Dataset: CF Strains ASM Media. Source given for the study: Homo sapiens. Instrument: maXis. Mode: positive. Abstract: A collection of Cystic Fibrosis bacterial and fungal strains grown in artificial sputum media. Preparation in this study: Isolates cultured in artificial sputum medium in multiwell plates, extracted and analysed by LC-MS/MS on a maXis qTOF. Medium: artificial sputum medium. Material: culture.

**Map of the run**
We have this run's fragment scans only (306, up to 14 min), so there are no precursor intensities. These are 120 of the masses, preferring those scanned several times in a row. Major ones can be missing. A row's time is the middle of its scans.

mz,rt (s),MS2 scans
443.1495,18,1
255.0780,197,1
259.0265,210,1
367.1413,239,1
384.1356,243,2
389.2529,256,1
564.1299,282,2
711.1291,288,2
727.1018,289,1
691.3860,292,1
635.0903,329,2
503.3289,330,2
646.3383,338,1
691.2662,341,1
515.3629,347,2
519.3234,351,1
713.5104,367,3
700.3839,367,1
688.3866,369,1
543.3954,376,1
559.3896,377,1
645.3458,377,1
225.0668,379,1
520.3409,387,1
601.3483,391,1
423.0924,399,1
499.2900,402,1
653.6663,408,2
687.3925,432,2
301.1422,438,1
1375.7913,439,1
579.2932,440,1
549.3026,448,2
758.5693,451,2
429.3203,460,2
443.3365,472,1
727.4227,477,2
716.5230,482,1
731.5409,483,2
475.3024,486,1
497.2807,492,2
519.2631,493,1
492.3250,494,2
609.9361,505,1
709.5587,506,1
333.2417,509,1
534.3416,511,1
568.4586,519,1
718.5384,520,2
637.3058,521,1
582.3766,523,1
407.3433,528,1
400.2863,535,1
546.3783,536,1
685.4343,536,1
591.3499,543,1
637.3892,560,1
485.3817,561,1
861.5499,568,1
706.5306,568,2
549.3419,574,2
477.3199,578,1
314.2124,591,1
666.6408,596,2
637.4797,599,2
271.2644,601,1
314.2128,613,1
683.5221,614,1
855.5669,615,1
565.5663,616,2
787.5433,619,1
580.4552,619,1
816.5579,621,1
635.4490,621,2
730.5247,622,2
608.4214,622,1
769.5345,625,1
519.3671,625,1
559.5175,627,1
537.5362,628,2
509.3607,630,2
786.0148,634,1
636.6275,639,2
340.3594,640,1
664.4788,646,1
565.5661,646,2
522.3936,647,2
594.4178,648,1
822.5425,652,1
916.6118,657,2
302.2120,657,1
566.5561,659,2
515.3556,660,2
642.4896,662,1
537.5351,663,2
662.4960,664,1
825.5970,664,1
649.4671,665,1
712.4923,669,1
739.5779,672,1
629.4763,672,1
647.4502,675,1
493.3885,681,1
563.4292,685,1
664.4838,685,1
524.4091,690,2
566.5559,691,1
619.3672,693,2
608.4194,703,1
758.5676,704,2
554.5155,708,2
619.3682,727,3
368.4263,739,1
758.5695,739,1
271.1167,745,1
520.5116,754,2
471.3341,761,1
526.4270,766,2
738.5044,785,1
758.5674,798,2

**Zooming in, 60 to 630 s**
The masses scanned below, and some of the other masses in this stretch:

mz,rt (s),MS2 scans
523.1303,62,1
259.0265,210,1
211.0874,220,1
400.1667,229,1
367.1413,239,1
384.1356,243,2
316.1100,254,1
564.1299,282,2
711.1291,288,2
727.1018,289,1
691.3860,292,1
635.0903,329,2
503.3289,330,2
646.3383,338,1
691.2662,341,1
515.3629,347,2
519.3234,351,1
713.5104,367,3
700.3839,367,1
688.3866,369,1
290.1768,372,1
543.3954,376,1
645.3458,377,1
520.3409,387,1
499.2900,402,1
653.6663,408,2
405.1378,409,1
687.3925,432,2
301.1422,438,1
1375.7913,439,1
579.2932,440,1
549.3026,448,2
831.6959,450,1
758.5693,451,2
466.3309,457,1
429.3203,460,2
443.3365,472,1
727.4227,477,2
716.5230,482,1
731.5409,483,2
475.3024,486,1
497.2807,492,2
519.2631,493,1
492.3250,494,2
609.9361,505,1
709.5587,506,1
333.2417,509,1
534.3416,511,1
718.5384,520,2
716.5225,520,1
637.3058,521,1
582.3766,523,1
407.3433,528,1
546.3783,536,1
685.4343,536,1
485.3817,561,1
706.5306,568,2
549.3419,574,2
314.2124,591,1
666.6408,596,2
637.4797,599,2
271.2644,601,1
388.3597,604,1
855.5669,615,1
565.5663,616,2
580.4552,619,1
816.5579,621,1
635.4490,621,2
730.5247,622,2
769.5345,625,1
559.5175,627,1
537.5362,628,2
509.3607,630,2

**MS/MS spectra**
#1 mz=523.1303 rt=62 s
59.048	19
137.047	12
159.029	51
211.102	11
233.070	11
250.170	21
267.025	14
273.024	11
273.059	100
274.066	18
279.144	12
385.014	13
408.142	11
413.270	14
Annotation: Fragments with one fitting formula: 59.048 C3H7O+. Tentative formulas, best first: C21H23N4O12+ 0.08. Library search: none.

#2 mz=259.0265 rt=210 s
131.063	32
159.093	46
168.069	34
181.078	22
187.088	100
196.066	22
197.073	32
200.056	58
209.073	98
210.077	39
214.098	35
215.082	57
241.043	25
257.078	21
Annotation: No formula scored well. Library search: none.

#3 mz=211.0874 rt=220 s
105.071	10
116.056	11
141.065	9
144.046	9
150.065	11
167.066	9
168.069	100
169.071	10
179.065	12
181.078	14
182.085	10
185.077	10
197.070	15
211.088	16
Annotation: C13H11N2O+; most likely C13H10N2O as [M+H]+. No structure assigned.
Annotated peaks: 144.046: C9H6NO+ (C4H5N lost); 181.078: C12H9N2+ (CH2O lost); 197.070: C12H9N2O+ (CH2 lost); 211.088: precursor
Possible structures (probability): Pyocyanin, C[n+]1c2ccccc2nc2c([O-])cccc21 as [M+H]+ (25%); 1-Methoxyphenazine, COc1cccc2nc3ccccc3nc12 as [M+H]+ (12%); C[n+]1c2ccccc2nc2cc(O)ccc21 as [M]+ (8%); none of these (55%)

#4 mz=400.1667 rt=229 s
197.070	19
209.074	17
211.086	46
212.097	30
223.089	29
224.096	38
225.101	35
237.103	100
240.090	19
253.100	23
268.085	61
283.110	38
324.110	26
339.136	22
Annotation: No formula scored well. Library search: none.

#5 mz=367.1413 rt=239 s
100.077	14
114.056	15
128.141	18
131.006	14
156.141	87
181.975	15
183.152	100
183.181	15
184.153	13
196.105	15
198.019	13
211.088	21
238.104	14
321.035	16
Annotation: Fragments with one fitting formula: 114.056 C5H8NO2+, 100.077 C5H10NO+. No formula scored well. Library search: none.

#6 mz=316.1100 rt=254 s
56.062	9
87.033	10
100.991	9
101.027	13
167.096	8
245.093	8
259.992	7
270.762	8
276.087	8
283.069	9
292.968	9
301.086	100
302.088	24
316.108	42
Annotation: No formula scored well. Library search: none.

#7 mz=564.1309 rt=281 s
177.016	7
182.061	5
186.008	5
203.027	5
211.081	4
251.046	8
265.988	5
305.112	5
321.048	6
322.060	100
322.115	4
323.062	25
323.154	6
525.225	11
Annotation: Tentative formulas, best first: C27H27NNaO9S+ 0.10. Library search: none.

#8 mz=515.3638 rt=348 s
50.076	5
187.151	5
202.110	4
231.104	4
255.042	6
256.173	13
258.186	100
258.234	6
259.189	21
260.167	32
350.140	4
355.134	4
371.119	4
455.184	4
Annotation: The ion is C34H47N2O2+. This scan alone may not settle the call.
Annotated peaks: 258.186: C17H24NO+; 260.167: C16H22NO2+

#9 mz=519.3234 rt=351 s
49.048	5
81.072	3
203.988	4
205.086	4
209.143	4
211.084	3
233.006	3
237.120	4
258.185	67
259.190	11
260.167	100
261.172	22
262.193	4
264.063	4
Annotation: Best ion formula, uncertain: C32H43N2O4+. This ion alone may not settle the call.

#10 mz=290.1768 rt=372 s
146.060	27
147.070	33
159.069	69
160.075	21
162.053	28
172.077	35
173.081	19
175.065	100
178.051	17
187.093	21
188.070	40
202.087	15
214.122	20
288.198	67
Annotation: No formula scored well. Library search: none.

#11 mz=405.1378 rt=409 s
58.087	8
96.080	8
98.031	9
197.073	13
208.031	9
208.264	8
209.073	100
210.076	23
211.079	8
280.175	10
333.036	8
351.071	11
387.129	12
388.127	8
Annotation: C21H23ClFN2O3+ fits the precursor's mass; [M+H]+ of C21H22ClFN2O3. Structure not assigned.
Annotated peaks: 96.080: C6H10N+; 208.031: C11H8ClFN+; 387.129: C21H21ClFN2O2+ (H2O lost)

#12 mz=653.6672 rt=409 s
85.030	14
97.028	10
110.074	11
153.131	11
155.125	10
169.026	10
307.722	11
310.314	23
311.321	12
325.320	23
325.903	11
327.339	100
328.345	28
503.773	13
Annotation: Best ion formula, uncertain: C40H85N4O2+. This scan alone may not settle the call.
Annotated peaks: 97.028: C5H5O2+; 325.320: C20H41N2O+; 327.339: C20H43N2O+

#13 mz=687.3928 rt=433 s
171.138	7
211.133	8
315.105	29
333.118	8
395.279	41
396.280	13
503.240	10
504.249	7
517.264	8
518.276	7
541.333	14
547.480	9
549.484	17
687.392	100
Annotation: Best ion formula, uncertain: C33H60NaO13+.
Annotated peaks: 171.138: C10H19O2+; 211.133: C12H19O3+; 541.333: C27H50NaO9+; 687.392: precursor

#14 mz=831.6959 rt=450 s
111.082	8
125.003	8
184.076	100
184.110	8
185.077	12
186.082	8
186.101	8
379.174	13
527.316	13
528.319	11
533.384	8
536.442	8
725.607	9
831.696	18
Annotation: Best ion formula, uncertain: C47H96N2O7P+.
Annotated peaks: 184.076: C12H10NO+; 184.110: C6H19NO3P+; 536.442: C29H63NO5P+; 831.696: precursor

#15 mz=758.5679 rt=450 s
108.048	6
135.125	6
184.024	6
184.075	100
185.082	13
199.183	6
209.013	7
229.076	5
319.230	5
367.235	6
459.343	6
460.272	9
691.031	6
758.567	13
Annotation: Lipid: PC 34:2 (C42H80NO8P, [M+H]+). Sum composition; the individual chains are not resolved.
Annotated peaks: 184.024: C7H6NO5+; 185.082: C9H13O4+; 758.567: precursor

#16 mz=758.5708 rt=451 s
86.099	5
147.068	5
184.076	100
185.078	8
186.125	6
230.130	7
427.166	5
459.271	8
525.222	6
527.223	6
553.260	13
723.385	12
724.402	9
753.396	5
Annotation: Probably PC 34:2, C42H80NO8P, as [M+H]+.
Annotated peaks: 184.076: C12H10NO+

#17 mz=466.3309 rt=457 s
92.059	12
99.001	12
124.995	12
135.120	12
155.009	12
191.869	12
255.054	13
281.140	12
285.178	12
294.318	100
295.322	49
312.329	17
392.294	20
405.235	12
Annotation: The ion is C23H49NO6P+.
Annotated peaks: 294.318: C20H40N+; 312.329: C20H42NO+; 392.294: C20H43NO4P+ (C3H6O2 lost)

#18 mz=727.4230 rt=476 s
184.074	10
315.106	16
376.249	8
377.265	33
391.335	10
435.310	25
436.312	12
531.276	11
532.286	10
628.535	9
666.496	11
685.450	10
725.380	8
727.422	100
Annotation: No formula scored well. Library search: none.

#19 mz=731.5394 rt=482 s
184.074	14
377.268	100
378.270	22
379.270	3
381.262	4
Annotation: The ion is C42H76NaO8+.

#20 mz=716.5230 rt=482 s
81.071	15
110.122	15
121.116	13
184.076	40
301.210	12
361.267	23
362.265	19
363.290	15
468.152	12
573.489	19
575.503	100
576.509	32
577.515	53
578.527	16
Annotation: The ion is C39H75NO8P+.
Annotated peaks: 81.071: C6H9+; 184.076: C12H10NO+; 363.290: C23H39O3+; 573.489: C37H65O4+; 575.503: C37H67O4+

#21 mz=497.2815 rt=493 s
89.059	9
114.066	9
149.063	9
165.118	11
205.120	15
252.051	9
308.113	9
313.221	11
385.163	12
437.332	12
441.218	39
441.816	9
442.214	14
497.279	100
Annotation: Best ion formula, uncertain: C28H43NaO4P+. This ion alone may not settle the call.

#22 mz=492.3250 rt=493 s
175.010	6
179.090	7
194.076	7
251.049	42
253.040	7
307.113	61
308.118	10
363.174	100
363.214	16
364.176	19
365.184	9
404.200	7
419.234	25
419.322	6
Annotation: Best ion formula, uncertain: C30H42N3O3+. This scan alone may not settle the call.
Annotated peaks: 363.174: C22H23N2O3+; 363.214: C28H27+; 365.184: C22H25N2O3+; 419.234: C26H31N2O3+ (C4H11N lost)

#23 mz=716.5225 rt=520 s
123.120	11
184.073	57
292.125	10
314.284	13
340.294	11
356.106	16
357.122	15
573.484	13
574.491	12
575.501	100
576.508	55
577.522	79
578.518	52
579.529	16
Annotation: The ion is C39H75NO8P+.
Annotated peaks: 184.073: C5H15NO4P+; 314.284: C22H36N+; 574.491: C33H69NO4P+; 575.501: C37H67O4+; 576.508: C33H71NO4P+; 577.522: C37H69O4+

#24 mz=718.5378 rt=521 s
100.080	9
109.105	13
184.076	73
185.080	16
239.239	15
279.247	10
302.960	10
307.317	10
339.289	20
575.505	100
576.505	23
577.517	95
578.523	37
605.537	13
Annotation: The ion is C39H77NO8P+.
Annotated peaks: 184.076: C12H10NO+; 239.239: C16H31O+; 339.289: C21H39O3+; 575.505: C37H67O4+; 577.517: C37H69O4+

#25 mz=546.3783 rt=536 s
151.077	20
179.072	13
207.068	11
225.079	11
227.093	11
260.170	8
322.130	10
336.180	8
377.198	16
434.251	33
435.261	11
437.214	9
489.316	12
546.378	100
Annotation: No formula scored well. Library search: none.

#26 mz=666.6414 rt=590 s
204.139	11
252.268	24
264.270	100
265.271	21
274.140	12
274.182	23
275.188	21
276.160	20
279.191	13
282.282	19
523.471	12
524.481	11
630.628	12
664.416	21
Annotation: Probably Cer 42:1;O3, C42H83NO4, as [M+H]+.
Annotated peaks: 204.139: C13H18NO+; 252.268: C17H34N+; 264.270: C18H34N+; 282.282: C18H36NO+; 523.471: C33H63O4+

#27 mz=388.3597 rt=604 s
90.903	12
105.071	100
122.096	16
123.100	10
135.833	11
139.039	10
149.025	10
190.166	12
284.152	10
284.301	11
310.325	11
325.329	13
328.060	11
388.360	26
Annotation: Best ion formula, uncertain: C26H46NO+.
Annotated peaks: 105.071: C8H9+; 122.096: C8H12N+; 388.360: precursor

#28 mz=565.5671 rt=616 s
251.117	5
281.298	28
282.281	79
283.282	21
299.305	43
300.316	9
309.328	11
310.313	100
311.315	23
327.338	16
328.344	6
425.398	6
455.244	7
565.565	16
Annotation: [M+H]+ of C36H72N2O2; probably N-[2-(hexadecanoylamino)ethyl]octadecanamide, CCCCCCCCCCCCCCCCCC(=O)NCCNC(=O)CCCCCCCCCCCCCCC or a near isomer. This scan alone may not settle the call.
Annotated peaks: 282.281: C18H36NO+; 299.305: C18H39N2O+; 309.328: C20H41N2+; 310.313: C20H40NO+; 327.338: C20H43N2O+; 565.565: precursor

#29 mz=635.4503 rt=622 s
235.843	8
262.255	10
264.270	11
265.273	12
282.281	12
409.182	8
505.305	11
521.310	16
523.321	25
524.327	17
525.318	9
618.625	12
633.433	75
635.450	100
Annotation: No formula scored well. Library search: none.

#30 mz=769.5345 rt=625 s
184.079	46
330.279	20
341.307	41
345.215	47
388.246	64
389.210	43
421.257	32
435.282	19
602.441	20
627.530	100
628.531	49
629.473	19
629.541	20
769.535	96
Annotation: No formula scored well. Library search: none.

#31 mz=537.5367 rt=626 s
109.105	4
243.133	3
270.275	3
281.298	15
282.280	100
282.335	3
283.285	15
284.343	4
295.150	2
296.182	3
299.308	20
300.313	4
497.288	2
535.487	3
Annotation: [M+H]+ of C34H68N2O2; a weak lead is N-[2-(hexadecanoylamino)ethyl]hexadecanamide, CCCCCCCCCCCCCCCC(=O)NCCNC(=O)CCCCCCCCCCCCCCC or something close to it. This scan alone may not settle the call.
Annotated peaks: 282.280: C18H36NO+; 299.308: C18H39N2O+

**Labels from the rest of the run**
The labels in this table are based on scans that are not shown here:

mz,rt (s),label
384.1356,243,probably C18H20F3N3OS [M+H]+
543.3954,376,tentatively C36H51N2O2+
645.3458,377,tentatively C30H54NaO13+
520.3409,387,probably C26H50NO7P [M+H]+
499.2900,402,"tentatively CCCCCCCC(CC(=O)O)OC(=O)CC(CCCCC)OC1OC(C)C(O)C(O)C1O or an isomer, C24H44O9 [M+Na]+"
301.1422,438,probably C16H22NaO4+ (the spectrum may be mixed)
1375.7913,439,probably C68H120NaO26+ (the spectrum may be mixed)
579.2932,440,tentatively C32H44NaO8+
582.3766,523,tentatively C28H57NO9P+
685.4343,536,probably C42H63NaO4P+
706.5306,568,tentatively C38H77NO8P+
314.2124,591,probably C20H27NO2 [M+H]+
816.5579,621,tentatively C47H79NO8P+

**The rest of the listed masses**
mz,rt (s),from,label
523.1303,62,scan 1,unlabelled
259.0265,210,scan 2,unlabelled
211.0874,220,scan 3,probably C13H10N2O [M+H]+
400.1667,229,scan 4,unlabelled
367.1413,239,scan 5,unlabelled
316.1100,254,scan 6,unlabelled
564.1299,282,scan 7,unlabelled
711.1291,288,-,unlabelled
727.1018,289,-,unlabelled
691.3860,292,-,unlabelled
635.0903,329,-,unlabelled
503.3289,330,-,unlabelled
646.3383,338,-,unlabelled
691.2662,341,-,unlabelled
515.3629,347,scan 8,probably C34H47N2O2+
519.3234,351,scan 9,tentatively C32H43N2O4+
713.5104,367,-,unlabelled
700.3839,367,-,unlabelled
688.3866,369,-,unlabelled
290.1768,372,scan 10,unlabelled
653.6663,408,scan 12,tentatively C40H85N4O2+
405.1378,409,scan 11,probably C21H22ClFN2O3 [M+H]+
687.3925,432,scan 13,tentatively C33H60NaO13+
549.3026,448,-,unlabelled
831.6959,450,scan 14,tentatively C47H96N2O7P+
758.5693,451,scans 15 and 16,"PC 34:2, C42H80NO8P [M+H]+"
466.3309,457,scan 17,C23H49NO6P+
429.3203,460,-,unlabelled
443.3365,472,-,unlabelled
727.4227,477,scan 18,unlabelled
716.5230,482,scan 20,C39H75NO8P+
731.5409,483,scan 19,C42H76NaO8+
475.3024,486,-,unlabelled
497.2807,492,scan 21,tentatively C28H43NaO4P+
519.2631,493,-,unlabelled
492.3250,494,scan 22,tentatively C30H42N3O3+
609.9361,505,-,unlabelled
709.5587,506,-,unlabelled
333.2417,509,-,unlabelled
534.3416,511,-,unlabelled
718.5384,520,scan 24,C39H77NO8P+
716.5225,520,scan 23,C39H75NO8P+
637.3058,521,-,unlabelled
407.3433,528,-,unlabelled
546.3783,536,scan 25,unlabelled
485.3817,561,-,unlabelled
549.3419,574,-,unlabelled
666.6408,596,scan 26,"likely Cer 42:1;O3, C42H83NO4 [M+H]+"
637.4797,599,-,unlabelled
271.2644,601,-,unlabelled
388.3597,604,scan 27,tentatively C26H46NO+
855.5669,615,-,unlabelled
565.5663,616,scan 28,"likely N-[2-(hexadecanoylamino)ethyl]octadecanamide or an isomer, C36H72N2O2 [M+H]+, usually a lab contaminant"
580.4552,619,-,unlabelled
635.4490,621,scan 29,unlabelled
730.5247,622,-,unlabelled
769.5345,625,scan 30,unlabelled
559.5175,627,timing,"probably [M+Na]+ of the molecule that gives 537.5362 (tentatively N-[2-(hexadecanoylamino)ethyl]hexadecanamide or an isomer), usually a lab contaminant"
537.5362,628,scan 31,"tentatively N-[2-(hexadecanoylamino)ethyl]hexadecanamide or an isomer, C34H68N2O2 [M+H]+, usually a lab contaminant"
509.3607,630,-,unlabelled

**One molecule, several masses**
- At 628 s, 2 masses probably come from one molecule, tentatively N-[2-(hexadecanoylamino)ethyl]hexadecanamide or an isomer (C34H68N2O2), usually a lab contaminant: 537.5362 [M+H]+ and 559.5175 [M+Na]+.